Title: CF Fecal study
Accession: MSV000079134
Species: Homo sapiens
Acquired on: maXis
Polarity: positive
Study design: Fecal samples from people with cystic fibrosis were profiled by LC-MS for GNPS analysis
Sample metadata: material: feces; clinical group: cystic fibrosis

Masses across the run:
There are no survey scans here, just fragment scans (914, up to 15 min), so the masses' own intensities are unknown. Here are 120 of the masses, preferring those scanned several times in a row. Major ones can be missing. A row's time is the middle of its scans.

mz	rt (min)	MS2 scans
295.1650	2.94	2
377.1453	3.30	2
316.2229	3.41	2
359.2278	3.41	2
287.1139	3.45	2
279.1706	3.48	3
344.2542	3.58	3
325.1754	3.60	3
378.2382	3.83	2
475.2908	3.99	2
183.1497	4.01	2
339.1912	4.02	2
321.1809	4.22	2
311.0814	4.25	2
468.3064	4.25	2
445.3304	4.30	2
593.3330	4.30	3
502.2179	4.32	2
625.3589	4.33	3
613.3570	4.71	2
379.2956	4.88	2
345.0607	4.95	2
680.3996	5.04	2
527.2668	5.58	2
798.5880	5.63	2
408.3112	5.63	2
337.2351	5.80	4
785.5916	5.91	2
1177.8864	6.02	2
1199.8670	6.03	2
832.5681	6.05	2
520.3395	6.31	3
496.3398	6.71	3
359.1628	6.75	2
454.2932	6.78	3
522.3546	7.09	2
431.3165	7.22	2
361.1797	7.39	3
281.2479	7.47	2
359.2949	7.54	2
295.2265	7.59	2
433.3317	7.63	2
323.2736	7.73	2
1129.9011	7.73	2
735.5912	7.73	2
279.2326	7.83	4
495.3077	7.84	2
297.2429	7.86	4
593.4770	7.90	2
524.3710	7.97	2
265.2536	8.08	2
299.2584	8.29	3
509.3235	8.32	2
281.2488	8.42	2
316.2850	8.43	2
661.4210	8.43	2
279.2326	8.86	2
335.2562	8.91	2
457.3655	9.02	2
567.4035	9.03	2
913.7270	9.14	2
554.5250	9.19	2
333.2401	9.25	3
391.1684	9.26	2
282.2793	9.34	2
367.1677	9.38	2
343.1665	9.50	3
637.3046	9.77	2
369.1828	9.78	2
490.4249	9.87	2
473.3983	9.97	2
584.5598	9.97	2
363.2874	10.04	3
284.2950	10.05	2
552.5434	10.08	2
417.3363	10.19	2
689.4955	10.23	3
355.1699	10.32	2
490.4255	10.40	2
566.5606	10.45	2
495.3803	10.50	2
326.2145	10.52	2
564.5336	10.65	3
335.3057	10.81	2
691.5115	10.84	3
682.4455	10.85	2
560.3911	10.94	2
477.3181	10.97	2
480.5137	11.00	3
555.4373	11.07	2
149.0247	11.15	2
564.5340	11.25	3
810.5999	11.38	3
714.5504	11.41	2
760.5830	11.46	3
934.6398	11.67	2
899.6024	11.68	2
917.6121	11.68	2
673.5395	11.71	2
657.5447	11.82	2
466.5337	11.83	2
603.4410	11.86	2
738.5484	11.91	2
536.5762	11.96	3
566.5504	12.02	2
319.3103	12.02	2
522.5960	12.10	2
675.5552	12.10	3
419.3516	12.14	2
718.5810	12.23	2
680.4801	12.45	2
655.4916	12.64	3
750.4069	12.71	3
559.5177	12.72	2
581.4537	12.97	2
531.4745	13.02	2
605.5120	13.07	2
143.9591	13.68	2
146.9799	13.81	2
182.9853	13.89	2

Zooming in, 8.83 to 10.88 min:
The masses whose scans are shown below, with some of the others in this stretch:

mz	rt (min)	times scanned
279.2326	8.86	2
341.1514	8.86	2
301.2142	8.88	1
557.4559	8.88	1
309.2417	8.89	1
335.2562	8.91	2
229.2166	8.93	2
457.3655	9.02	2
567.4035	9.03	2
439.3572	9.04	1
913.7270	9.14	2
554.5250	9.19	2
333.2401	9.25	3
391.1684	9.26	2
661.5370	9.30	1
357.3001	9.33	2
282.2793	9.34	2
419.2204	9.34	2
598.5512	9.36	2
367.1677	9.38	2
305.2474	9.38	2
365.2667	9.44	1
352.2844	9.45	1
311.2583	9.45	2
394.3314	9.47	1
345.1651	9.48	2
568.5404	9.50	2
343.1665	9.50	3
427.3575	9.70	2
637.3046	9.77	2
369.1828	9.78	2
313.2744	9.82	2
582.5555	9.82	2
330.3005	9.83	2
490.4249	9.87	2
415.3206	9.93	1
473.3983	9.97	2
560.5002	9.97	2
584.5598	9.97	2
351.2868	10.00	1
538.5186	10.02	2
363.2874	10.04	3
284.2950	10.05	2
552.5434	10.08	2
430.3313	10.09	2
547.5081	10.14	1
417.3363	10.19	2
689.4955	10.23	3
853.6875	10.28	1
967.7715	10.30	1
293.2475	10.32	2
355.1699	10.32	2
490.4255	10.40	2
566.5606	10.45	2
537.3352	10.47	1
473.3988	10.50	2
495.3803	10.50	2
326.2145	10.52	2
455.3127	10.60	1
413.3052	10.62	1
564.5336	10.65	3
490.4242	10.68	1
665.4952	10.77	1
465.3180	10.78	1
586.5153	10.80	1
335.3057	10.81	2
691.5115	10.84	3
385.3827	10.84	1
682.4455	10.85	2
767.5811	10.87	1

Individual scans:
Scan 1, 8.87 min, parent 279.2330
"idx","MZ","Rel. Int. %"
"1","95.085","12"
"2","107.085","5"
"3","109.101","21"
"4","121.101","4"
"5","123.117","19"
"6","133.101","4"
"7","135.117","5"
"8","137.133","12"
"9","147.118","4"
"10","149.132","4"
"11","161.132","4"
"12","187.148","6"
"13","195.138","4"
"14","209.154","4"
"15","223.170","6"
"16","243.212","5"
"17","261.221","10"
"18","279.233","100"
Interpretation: The ion is C18H31O2+. (p = 1.00).
Annotated peaks: m/z 95.085 C7H11+ | m/z 107.085 C8H11+ | m/z 109.101 C8H13+ | m/z 121.101 C9H13+ | m/z 123.117 C9H15+ | m/z 133.101 C10H13+ | m/z 135.117 C10H15+ | m/z 137.133 C10H17+ | m/z 147.118 C11H15+ | m/z 149.132 C11H17+ | m/z 161.132 C12H17+ | m/z 195.138 C12H19O2+ | m/z 209.154 C13H21O2+ | m/z 223.170 C14H23O2+ | m/z 261.221 C18H29O+ | m/z 279.233 C18H31O2+ (precursor)

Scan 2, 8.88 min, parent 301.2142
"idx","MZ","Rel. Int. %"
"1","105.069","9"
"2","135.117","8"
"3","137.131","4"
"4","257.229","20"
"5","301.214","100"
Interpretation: The ion is C18H30NaO2+. This ion alone may not settle the call. (p = 0.98).
Annotated peaks: m/z 105.069 C8H9+ | m/z 135.117 C10H15+ | m/z 301.214 C18H30NaO2+ (precursor)

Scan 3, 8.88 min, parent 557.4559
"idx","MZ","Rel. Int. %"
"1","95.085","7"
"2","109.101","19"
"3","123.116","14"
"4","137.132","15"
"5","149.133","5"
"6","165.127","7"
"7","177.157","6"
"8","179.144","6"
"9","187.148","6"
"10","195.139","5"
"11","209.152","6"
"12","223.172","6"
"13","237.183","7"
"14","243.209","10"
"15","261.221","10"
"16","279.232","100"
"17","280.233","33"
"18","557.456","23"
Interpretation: The ion is C36H61O4+. (p = 1.00).
Annotated peaks: m/z 95.085 C7H11+ | m/z 109.101 C8H13+ | m/z 123.116 C9H15+ | m/z 137.132 C10H17+ | m/z 165.127 C11H17O+ | m/z 179.144 C12H19O+ | m/z 187.148 C14H19+ | m/z 195.139 C12H19O2+ | m/z 261.221 C18H29O+ | m/z 279.232 C18H31O2+ | m/z 557.456 C36H61O4+ (precursor)

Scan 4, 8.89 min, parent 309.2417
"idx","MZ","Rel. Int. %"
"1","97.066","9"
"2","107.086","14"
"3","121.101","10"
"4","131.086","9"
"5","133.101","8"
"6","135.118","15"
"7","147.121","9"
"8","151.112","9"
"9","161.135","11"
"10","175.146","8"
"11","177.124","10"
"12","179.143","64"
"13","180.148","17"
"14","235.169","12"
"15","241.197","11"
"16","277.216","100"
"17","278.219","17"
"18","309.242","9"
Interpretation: The ion is C19H33O3+. (p = 1.00).
Annotated peaks: m/z 97.066 C6H9O+ | m/z 107.086 C8H11+ | m/z 121.101 C9H13+ | m/z 131.086 C10H11+ | m/z 133.101 C10H13+ | m/z 151.112 C10H15O+ | m/z 179.143 C12H19O+ | m/z 235.169 C15H23O2+ | m/z 277.216 C18H29O2+ | m/z 309.242 C19H33O3+ (precursor)

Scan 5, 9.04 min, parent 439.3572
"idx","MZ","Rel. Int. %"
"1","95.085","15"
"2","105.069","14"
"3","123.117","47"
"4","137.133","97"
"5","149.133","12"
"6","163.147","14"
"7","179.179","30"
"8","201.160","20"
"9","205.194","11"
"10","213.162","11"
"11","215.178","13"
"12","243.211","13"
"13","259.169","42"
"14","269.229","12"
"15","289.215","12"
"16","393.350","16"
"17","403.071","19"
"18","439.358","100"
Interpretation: The ion is C30H47O2+. (p = 1.00). Likely class: Prenol lipids.
Annotated peaks: m/z 95.085 C7H11+ | m/z 123.117 C9H15+ | m/z 137.133 C10H17+ | m/z 149.133 C11H17+ | m/z 179.179 C13H23+ | m/z 205.194 C15H25+ | m/z 243.211 C18H27+ | m/z 259.169 C17H23O2+ | m/z 289.215 C19H29O2+ | m/z 393.350 C29H45+ | m/z 439.358 C30H47O2+ (precursor)

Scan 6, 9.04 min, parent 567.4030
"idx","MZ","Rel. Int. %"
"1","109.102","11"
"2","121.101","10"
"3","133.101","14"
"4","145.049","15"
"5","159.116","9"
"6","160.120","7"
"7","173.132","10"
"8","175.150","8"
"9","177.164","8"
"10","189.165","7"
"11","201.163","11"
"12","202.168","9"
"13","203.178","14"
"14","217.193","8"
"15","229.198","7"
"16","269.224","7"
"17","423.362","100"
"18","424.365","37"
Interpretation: Ion formula probably C36H55O5+. (p = 0.88).
Annotated peaks: m/z 109.102 C8H13+ | m/z 121.101 C9H13+ | m/z 133.101 C10H13+ | m/z 145.049 C6H9O4+ | m/z 159.116 C12H15+ | m/z 173.132 C13H17+ | m/z 177.164 C13H21+ | m/z 201.163 C15H21+ | m/z 423.362 C30H47O+
Ranked candidates for C36H56O6 [M+H-H2O]+: CC1=C(O)C(=O)CC(OC2CC(C)(C)CC3C4=CCC5C6(C)CCC(O)C(C)(CO)C6CCC5(C)C4(C)CCC23C)O1, p=0.14 | other, p=0.86

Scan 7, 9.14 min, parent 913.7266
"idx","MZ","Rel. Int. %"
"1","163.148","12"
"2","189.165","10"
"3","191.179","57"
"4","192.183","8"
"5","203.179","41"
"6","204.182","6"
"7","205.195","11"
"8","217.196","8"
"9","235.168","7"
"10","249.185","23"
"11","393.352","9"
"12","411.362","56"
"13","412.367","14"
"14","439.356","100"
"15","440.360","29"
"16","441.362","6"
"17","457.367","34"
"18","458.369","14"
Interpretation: The ion is C60H97O6+. (p = 0.96).
Annotated peaks: m/z 163.148 C12H19+ | m/z 189.165 C14H21+ | m/z 191.179 C14H23+ | m/z 203.179 C15H23+ | m/z 205.195 C15H25+ | m/z 217.196 C16H25+ | m/z 235.168 C15H23O2+ | m/z 249.185 C16H25O2+ | m/z 393.352 C29H45+ | m/z 411.362 C29H47O+ | m/z 439.356 C30H47O2+ | m/z 457.367 C30H49O3+

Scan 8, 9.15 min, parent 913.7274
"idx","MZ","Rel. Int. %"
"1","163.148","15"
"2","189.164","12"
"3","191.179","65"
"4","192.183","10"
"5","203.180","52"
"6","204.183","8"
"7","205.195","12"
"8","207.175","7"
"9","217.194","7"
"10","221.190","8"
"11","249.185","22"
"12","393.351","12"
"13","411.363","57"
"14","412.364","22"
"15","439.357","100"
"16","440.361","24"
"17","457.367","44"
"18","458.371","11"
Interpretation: The ion is C60H97O6+. (p = 0.96).
Annotated peaks: m/z 163.148 C12H19+ | m/z 189.164 C14H21+ | m/z 191.179 C14H23+ | m/z 203.180 C15H23+ | m/z 205.195 C15H25+ | m/z 207.175 C14H23O+ | m/z 217.194 C16H25+ | m/z 221.190 C15H25O+ | m/z 249.185 C16H25O2+ | m/z 393.351 C29H45+ | m/z 411.363 C29H47O+ | m/z 439.357 C30H47O2+ | m/z 457.367 C30H49O3+

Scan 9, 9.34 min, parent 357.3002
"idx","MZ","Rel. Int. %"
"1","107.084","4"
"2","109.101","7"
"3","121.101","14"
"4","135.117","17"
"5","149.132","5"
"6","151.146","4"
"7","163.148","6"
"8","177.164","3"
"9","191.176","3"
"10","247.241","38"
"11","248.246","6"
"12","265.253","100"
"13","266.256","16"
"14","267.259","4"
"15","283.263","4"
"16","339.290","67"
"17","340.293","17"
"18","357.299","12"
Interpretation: C21H40O4, [M+H]+: MG 18:1 or an isomer (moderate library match).
Annotated peaks: m/z 109.101 C8H13+ | m/z 121.101 C9H13+ | m/z 135.117 C10H15+ | m/z 149.132 C11H17+ | m/z 163.148 C12H19+ | m/z 177.164 C13H21+ | m/z 247.241 C18H31+ | m/z 265.253 C18H33O+ | m/z 283.263 C18H35O2+ | m/z 339.290 C21H39O3+ | m/z 357.299 C21H41O4+ (precursor)

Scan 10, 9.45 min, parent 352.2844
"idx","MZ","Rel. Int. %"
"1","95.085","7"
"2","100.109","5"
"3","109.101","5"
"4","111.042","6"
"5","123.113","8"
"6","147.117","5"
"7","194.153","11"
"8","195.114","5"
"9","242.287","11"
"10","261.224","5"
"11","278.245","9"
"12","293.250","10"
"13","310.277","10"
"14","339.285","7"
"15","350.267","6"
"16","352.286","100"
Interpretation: The ion is C21H38NO3+. This ion alone may not settle the call.

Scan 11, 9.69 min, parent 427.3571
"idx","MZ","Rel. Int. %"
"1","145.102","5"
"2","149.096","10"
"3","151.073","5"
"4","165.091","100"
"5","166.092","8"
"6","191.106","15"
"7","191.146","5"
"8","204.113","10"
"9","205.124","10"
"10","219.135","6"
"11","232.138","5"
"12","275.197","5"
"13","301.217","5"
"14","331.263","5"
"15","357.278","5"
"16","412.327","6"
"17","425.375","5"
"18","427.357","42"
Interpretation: C29H47O2+; most likely C29H46O2 as [M+H]+. No structure assigned. (p = 0.96).
Annotated peaks: m/z 149.096 C10H13O+ | m/z 165.091 C10H13O2+ | m/z 191.106 C12H15O2+ | m/z 301.217 C20H29O2+ | m/z 331.263 C22H35O2+ | m/z 357.278 C24H37O2+ | m/z 427.357 C29H47O2+ (precursor)
Ranked candidates for C29H46O2 [M+H]+: CC(C)=CCCC(C)=CCCC(C)CCCC1(C)CCc2c(C)c(O)c(C)c(C)c2O1, p=0.39 | C=CC(C(C)CCC=C(C)CCCC(C)C)C1(C)CCc2c(C)c(O)c(C)c(C)c2O1, p=0.10 | Cc1c(C)c2c(c(C)c1O)CCC(C)(CCCC(C)CC=CC(C)C=CCC(C)C)O2, p=0.08 | CC(C)=CCCC(C)CCCC(C)=CCCC1(C)CCc2c(C)c(O)c(C)c(C)c2O1 (in silico), p=0.03 | other, p=0.40

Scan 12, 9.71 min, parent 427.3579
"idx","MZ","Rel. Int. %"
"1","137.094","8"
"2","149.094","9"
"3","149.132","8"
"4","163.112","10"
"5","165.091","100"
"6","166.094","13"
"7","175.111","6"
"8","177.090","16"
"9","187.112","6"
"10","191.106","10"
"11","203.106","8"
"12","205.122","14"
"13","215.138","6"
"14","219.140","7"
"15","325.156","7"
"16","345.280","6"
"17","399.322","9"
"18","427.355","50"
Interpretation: The ion is C29H47O2+. (p = 0.94). Likely class: Prenol lipids.
Annotated peaks: m/z 149.132 C11H17+ | m/z 163.112 C11H15O+ | m/z 165.091 C10H13O2+ | m/z 175.111 C12H15O+ | m/z 177.090 C11H13O2+ | m/z 187.112 C13H15O+ | m/z 191.106 C12H15O2+ | m/z 203.106 C13H15O2+ | m/z 205.122 C13H17O2+ | m/z 345.280 C23H37O2+

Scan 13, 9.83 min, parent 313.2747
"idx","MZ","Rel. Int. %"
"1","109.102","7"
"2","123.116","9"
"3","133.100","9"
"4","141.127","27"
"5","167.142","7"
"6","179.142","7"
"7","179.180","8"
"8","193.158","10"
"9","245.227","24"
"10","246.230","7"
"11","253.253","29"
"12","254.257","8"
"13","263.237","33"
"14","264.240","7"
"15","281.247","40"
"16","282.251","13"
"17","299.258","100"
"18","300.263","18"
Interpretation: C19H37O3+; most likely C19H36O3 as [M+H]+. No structure assigned. (p = 0.93).
Annotated peaks: m/z 109.102 C8H13+ | m/z 123.116 C9H15+ | m/z 141.127 C9H17O+ | m/z 167.142 C11H19O+ | m/z 179.180 C13H23+ | m/z 245.227 C18H29+ | m/z 253.253 C17H33O+ | m/z 263.237 C18H31O+ | m/z 281.247 C18H33O2+ | m/z 299.258 C18H35O3+
Ranked candidates for C19H36O3 [M+H]+: Methyl 10-oxooctadecanoate, CCCCCCCCC(=O)CCCCCCCCC(=O)OC, p=0.44 | other, p=0.56

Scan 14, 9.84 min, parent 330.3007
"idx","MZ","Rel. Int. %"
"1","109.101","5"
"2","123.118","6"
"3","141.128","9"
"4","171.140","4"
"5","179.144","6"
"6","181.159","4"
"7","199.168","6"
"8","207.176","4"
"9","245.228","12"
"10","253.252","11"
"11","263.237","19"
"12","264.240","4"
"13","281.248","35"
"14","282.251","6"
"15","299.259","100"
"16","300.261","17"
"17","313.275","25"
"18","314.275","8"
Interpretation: Elutes with scan 13, and the two masses fit one molecule, C19H36O3, as [M+H]+ there and [M+NH4]+ here. The ion is then C19H40NO3+.
Annotated peaks: m/z 109.101 C8H13+ | m/z 123.118 C9H15+ | m/z 141.128 C9H17O+ | m/z 179.144 C12H19O+ | m/z 199.168 C12H23O2+ | m/z 253.252 C17H33O+ | m/z 263.237 C18H31O+ | m/z 281.248 C18H33O2+ | m/z 299.259 C18H35O3+ | m/z 313.275 C19H37O3+
Ranked candidates for C19H36O3 [M+NH4]+: Methyl 10-oxooctadecanoate, CCCCCCCCC(=O)CCCCCCCCC(=O)OC, p=0.26 | Methyl 12-oxooctadecanoate, CCCCCCC(=O)CCCCCCCCCCC(=O)OC, p=0.05 | Methyl 9-oxooctadecanoate, CCCCCCCCCC(=O)CCCCCCCC(=O)OC, p=0.03 | other, p=0.66

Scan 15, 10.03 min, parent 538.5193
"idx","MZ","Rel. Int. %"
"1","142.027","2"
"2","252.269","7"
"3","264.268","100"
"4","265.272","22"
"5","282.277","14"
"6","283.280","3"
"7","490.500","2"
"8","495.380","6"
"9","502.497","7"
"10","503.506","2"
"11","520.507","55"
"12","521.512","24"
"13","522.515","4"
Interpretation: Fragments are those of a ceramide. Mass fits Cer 18:1;O2/16:0, C34H67NO3, as [M+H]+.
Annotated peaks: m/z 252.269 C17H34N+ | m/z 264.268 C18H34N+ | m/z 502.497 C34H64NO+ | m/z 520.507 C34H66NO2+

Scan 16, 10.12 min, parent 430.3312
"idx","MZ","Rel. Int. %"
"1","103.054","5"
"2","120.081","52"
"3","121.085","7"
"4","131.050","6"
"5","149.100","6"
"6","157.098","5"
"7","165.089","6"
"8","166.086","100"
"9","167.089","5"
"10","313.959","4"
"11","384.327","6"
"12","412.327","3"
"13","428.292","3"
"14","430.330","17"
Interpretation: Tentatively the lipid FA 18:1 amide of phenylalanine (C27H43NO3, [M+H]+). (p = 0.52).
Annotated peaks: m/z 103.054 C8H7+ | m/z 120.081 C8H10N+ | m/z 166.086 C9H12NO2+ | m/z 384.327 C26H42NO+ | m/z 430.330 C27H44NO3+ (precursor)

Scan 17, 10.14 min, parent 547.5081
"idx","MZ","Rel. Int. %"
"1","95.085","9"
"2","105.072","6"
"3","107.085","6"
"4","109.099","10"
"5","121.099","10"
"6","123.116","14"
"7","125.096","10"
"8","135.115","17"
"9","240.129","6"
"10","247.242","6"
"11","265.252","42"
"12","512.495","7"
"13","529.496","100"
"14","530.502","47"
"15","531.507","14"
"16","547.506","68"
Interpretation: Tentatively the lipid FA 36:3;O (C36H66O3, [M+H]+). (p = 0.51).
Annotated peaks: m/z 95.085 C7H11+ | m/z 107.085 C8H11+ | m/z 125.096 C8H13O+ | m/z 247.242 C18H31+ | m/z 265.252 C18H33O+ | m/z 529.496 C36H65O2+ | m/z 547.506 C36H67O3+ (precursor)

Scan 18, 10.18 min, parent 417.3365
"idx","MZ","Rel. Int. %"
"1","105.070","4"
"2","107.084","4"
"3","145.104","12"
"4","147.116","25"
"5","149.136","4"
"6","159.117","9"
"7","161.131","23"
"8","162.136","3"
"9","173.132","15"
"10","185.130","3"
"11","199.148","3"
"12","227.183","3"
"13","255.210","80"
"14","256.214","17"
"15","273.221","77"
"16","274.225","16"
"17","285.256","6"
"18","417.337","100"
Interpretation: [M+H]+ of C27H44O3. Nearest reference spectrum Tigogenin, CC1CCC2(OC1)OC1CC3C4CCC5CC(O)CCC5(C)C4CCC3(C)C1C2C; the fit is partial, so an isomer is as likely.
Annotated peaks: m/z 105.070 C8H9+ | m/z 147.116 C11H15+ | m/z 159.117 C12H15+ | m/z 161.131 C12H17+ | m/z 173.132 C13H17+ | m/z 255.210 C19H27+ | m/z 273.221 C19H29O+ | m/z 285.256 C21H33+ | m/z 417.337 C27H45O3+ (precursor)

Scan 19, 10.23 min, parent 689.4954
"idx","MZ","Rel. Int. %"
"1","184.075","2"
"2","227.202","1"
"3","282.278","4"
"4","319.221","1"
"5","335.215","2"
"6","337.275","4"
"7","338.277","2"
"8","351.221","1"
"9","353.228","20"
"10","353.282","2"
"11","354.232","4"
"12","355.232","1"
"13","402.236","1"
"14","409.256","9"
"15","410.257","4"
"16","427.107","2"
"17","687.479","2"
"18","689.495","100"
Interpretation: Ion formula probably C39H70NaO8+. This spectrum alone may not be enough to confirm it. (p = 0.55).
Annotated peaks: m/z 227.202 C14H27O2+ | m/z 337.275 C21H37O3+ | m/z 409.256 C21H38NaO6+ | m/z 689.495 C39H70NaO8+ (precursor)

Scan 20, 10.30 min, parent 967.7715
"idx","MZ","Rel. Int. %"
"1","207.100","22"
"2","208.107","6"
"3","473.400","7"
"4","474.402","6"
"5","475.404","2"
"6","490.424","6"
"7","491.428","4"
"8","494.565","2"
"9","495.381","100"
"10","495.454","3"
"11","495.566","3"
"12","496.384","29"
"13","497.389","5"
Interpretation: The ion is C62H104NaO6+. (p = 0.94). Likely class: Prenol lipids.
Annotated peaks: m/z 207.100 C12H15O3+ | m/z 473.400 C31H53O3+ | m/z 491.428 C28H59O6+

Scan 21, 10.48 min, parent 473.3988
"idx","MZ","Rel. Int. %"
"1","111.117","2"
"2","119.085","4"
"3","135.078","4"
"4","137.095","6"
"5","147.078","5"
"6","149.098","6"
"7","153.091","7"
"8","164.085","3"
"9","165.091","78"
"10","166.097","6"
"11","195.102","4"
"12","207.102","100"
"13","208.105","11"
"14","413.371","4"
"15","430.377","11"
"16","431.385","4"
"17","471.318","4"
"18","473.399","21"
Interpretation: Tentative: alpha-TOCHOPHERYL ACETATE (C31H52O3, [M+H]+), CC(=O)Oc1c(C)c(C)c2c(c1C)CCC(C)(CCCC(C)CCCC(C)CCCC(C)C)O2, or a close isomer. Chain, branch and double-bond positions are not determined.
Annotated peaks: m/z 111.117 C8H15+ | m/z 119.085 C9H11+ | m/z 137.095 C9H13O+ | m/z 153.091 C9H13O2+ | m/z 165.091 C10H13O2+ | m/z 207.102 C12H15O3+ | m/z 473.399 C31H53O3+ (precursor)

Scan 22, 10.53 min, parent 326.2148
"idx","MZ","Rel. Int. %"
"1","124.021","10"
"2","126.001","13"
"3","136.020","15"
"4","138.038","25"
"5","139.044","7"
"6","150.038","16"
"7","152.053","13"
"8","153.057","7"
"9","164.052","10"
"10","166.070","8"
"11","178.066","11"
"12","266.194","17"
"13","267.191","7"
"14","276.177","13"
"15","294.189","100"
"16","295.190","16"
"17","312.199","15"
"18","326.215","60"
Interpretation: C18H32NO2S+; most likely C18H31NO2S as [M+H]+. No structure assigned. (p = 0.97).
Annotated peaks: m/z 124.021 C6H6NS+ | m/z 126.001 C5H4NOS+ | m/z 150.038 C8H8NS+ | m/z 152.053 C8H10NS+ | m/z 164.052 C9H10NS+ | m/z 266.194 C16H28NS+ | m/z 276.177 C17H26NS+ | m/z 294.189 C17H28NOS+ | m/z 312.199 C17H30NO2S+ | m/z 326.215 C18H32NO2S+ (precursor)
Ranked candidates for C18H31NO2S [M+H]+: CCCCCCCCCCCCCc1scnc1C(=O)OC (in silico), p=0.17 | other, p=0.83

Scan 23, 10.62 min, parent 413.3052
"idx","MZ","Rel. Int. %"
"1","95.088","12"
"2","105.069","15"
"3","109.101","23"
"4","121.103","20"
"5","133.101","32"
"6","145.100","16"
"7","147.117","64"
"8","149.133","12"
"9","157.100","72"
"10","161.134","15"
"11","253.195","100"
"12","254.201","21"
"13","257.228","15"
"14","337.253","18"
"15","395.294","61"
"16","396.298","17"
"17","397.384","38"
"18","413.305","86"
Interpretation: The ion is C27H41O3+. (p = 1.00).
Annotated peaks: m/z 105.069 C8H9+ | m/z 109.101 C8H13+ | m/z 133.101 C10H13+ | m/z 145.100 C11H13+ | m/z 147.117 C11H15+ | m/z 149.133 C11H17+ | m/z 157.100 C12H13+ | m/z 253.195 C19H25+ | m/z 337.253 C24H33O+ | m/z 395.294 C27H39O2+ | m/z 413.305 C27H41O3+ (precursor)

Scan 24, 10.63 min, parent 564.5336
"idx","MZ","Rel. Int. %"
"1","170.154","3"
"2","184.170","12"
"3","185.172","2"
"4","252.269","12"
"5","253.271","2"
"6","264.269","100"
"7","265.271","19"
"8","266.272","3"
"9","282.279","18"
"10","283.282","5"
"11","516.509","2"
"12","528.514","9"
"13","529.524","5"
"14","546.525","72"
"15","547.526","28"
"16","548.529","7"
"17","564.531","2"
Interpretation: ceramide; Cer 18:1;O2/18:1; C36H69NO3; [M+H]+. Double-bond positions are not determined.
Annotated peaks: m/z 184.170 C11H22NO+ | m/z 252.269 C17H34N+ | m/z 264.269 C18H34N+ | m/z 282.279 C18H36NO+ | m/z 528.514 C36H66NO+ | m/z 546.525 C36H68NO2+ | m/z 564.531 C36H70NO3+ (precursor)

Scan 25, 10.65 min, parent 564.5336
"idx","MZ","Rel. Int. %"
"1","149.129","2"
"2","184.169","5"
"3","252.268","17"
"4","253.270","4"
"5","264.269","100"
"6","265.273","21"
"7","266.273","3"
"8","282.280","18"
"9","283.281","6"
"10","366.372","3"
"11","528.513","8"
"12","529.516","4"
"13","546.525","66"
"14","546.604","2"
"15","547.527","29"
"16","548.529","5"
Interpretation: Fragments are those of a ceramide. Mass fits Cer 18:1;O2/18:1, C36H69NO3, as [M+H]+.
Annotated peaks: m/z 184.169 C11H22NO+ | m/z 252.268 C17H34N+ | m/z 264.269 C18H34N+ | m/z 282.280 C18H36NO+ | m/z 528.513 C36H66NO+ | m/z 546.525 C36H68NO2+

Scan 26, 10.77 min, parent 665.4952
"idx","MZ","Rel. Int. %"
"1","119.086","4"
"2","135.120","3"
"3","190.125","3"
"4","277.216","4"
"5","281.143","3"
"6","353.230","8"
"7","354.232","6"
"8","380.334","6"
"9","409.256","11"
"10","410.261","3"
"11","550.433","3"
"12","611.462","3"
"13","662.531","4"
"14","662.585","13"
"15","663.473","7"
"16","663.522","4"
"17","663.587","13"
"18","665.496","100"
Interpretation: Mass differences fit 3 H2O to 611.462. Fragments with one fitting formula: 119.086 C9H11+.

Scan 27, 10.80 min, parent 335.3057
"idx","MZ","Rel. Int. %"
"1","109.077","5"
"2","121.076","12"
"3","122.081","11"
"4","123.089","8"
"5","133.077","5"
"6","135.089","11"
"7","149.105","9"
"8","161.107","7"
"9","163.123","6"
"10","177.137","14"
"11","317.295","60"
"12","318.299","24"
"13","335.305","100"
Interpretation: C21H39N2O+; most likely C21H38N2O as [M+H]+. No structure assigned. (p = 0.92).
Annotated peaks: m/z 109.077 C6H9N2+ | m/z 121.076 C7H9N2+ | m/z 133.077 C8H9N2+ | m/z 161.107 C10H13N2+ | m/z 163.123 C10H15N2+ | m/z 317.295 C21H37N2+ | m/z 335.305 C21H39N2O+ (precursor)

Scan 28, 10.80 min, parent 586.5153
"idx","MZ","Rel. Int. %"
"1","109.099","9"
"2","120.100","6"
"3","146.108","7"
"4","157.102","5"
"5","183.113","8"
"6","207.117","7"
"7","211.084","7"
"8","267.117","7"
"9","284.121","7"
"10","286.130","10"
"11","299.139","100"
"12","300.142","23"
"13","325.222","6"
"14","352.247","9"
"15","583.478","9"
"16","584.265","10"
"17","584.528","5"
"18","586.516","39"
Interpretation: The ion is C36H69NNaO3+. This ion alone may not settle the call.

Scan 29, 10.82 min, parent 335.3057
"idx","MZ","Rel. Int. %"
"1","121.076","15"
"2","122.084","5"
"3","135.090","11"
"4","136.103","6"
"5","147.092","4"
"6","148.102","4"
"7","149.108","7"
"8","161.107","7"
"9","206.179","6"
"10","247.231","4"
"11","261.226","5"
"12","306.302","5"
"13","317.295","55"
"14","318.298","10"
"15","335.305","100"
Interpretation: C21H39N2O+; most likely C21H38N2O as [M+H]+. No structure assigned. (p = 0.90).
Annotated peaks: m/z 121.076 C7H9N2+ | m/z 147.092 C9H11N2+ | m/z 149.108 C9H13N2+ | m/z 161.107 C10H13N2+ | m/z 206.179 C13H22N2+• | m/z 317.295 C21H37N2+ | m/z 335.305 C21H39N2O+ (precursor)

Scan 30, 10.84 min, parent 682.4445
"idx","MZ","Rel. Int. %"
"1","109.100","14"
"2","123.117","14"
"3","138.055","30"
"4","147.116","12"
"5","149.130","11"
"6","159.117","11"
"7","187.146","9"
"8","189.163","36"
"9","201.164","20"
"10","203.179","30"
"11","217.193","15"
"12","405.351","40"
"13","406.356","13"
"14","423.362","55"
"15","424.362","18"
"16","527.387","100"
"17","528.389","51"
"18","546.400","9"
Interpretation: Tentatively 7-Epizucchini factor A, CC1(COC(=O)c2ccccc2)CCC2(C)CCC3(C)C4=C(CCC3(C)C2C1)C1(C)CCC(OC(=O)c2ccc(N)cc2)C(C)(C)C1CC4O or a related isomer (C44H59NO5, [M+H]+). (p = 0.51).
Annotated peaks: m/z 123.117 C9H15+ | m/z 138.055 C7H8NO2+ | m/z 159.117 C12H15+ | m/z 189.163 C14H21+ | m/z 201.164 C15H21+ | m/z 203.179 C15H23+ | m/z 405.351 C30H45+ | m/z 423.362 C30H47O+ | m/z 527.387 C37H51O2+
Ranked candidates for C44H59NO5 [M+H]+: 7-Epizucchini factor A, CC1(COC(=O)c2ccccc2)CCC2(C)CCC3(C)C4=C(CCC3(C)C2C1)C1(C)CCC(OC(=O)c2ccc(N)cc2)C(C)(C)C1CC4O, p=0.42 | other, p=0.58

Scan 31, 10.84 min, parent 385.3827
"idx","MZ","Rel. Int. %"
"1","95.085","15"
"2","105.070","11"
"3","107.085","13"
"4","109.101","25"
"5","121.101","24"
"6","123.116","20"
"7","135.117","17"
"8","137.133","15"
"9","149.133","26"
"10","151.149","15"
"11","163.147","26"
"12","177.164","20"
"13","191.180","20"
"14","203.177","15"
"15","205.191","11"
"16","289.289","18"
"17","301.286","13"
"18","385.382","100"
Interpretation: The ion is C28H49+. (p = 0.96).
Annotated peaks: m/z 95.085 C7H11+ | m/z 105.070 C8H9+ | m/z 107.085 C8H11+ | m/z 109.101 C8H13+ | m/z 121.101 C9H13+ | m/z 135.117 C10H15+ | m/z 137.133 C10H17+ | m/z 149.133 C11H17+ | m/z 151.149 C11H19+ | m/z 177.164 C13H21+ | m/z 191.180 C14H23+ | m/z 289.289 C21H37+ | m/z 385.382 C28H49+ (precursor)

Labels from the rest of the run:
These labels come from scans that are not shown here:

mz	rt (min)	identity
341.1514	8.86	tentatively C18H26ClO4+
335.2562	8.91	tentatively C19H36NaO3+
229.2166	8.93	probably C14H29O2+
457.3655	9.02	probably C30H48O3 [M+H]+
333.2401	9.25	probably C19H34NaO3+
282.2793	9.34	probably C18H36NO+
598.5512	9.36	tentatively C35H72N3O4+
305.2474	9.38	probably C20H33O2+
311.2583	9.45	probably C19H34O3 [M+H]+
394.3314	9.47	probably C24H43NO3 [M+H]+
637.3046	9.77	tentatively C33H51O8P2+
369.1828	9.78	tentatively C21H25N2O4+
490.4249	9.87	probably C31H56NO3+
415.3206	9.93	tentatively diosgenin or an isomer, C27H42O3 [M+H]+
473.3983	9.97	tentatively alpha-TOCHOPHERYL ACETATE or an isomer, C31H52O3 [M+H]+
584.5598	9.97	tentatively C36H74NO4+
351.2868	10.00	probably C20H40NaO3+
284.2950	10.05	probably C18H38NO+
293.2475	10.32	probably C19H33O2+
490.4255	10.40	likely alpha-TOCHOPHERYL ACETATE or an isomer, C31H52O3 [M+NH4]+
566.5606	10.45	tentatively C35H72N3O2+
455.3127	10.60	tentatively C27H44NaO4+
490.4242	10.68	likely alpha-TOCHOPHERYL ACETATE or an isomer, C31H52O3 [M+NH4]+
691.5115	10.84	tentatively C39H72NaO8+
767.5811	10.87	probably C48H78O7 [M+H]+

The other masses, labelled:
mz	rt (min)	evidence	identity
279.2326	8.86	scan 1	C18H31O2+
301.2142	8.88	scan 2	probably C18H30NaO2+
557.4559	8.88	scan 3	C36H61O4+
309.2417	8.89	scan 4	C19H33O3+
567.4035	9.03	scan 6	tentatively C36H55O5+
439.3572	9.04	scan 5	C30H47O2+
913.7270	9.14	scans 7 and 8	C60H97O6+
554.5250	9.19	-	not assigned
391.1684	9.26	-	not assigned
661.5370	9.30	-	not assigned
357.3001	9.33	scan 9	tentatively MG 18:1 or an isomer, C21H40O4 [M+H]+
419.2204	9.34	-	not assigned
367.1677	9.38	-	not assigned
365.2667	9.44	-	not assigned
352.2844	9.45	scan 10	probably C21H38NO3+
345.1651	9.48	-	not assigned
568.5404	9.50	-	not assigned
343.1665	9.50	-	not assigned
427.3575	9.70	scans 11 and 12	probably C29H46O2 [M+H]+
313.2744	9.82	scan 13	probably C19H36O3 [M+H]+
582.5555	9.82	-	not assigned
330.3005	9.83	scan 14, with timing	probably [M+NH4]+ of the molecule that gives 313.2744 (C19H36O3)
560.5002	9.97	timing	probably [M+Na]+ of the molecule that gives 538.5186 (Cer 18:1;O2/16:0)
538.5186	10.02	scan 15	Cer 18:1;O2/16:0, C34H67NO3 [M+H]+
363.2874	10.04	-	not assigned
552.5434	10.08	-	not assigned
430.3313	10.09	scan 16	tentatively FA 18:1 amide of phenylalanine, C27H43NO3 [M+H]+
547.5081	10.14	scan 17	tentatively FA 36:3;O, C36H66O3 [M+H]+
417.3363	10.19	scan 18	tentatively Tigogenin or an isomer, C27H44O3 [M+H]+
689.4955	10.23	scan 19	tentatively C39H70NaO8+
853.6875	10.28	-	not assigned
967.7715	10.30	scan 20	C62H104NaO6+
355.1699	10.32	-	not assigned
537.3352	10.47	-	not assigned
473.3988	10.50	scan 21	tentatively alpha-TOCHOPHERYL ACETATE or an isomer, C31H52O3 [M+H]+
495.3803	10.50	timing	probably [M+Na]+ of the molecule that gives 473.3988 (tentatively alpha-TOCHOPHERYL ACETATE or an isomer)
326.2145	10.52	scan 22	probably C18H31NO2S [M+H]+
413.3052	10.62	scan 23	C27H41O3+
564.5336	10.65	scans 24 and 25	Cer 18:1;O2/18:1, C36H69NO3 [M+H]+
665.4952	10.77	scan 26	not assigned
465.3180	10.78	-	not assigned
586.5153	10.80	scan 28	probably C36H69NNaO3+
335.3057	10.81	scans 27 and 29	probably C21H38N2O [M+H]+
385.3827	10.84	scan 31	C28H49+
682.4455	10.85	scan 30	tentatively 7-Epizucchini factor A or an isomer, C44H59NO5 [M+H]+

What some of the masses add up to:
- At 9.82 min, 2 masses probably come from one molecule, C19H36O3: 313.2744 [M+H]+ and 330.3005 [M+NH4]+.
- At 10.02 min, 2 masses probably come from one molecule, Cer 18:1;O2/16:0 (C34H67NO3): 538.5186 [M+H]+ and 560.5002 [M+Na]+.
- At 10.50 min, 2 masses probably come from one molecule, tentatively alpha-TOCHOPHERYL ACETATE or an isomer (C31H52O3): 473.3988 [M+H]+ and 495.3803 [M+Na]+.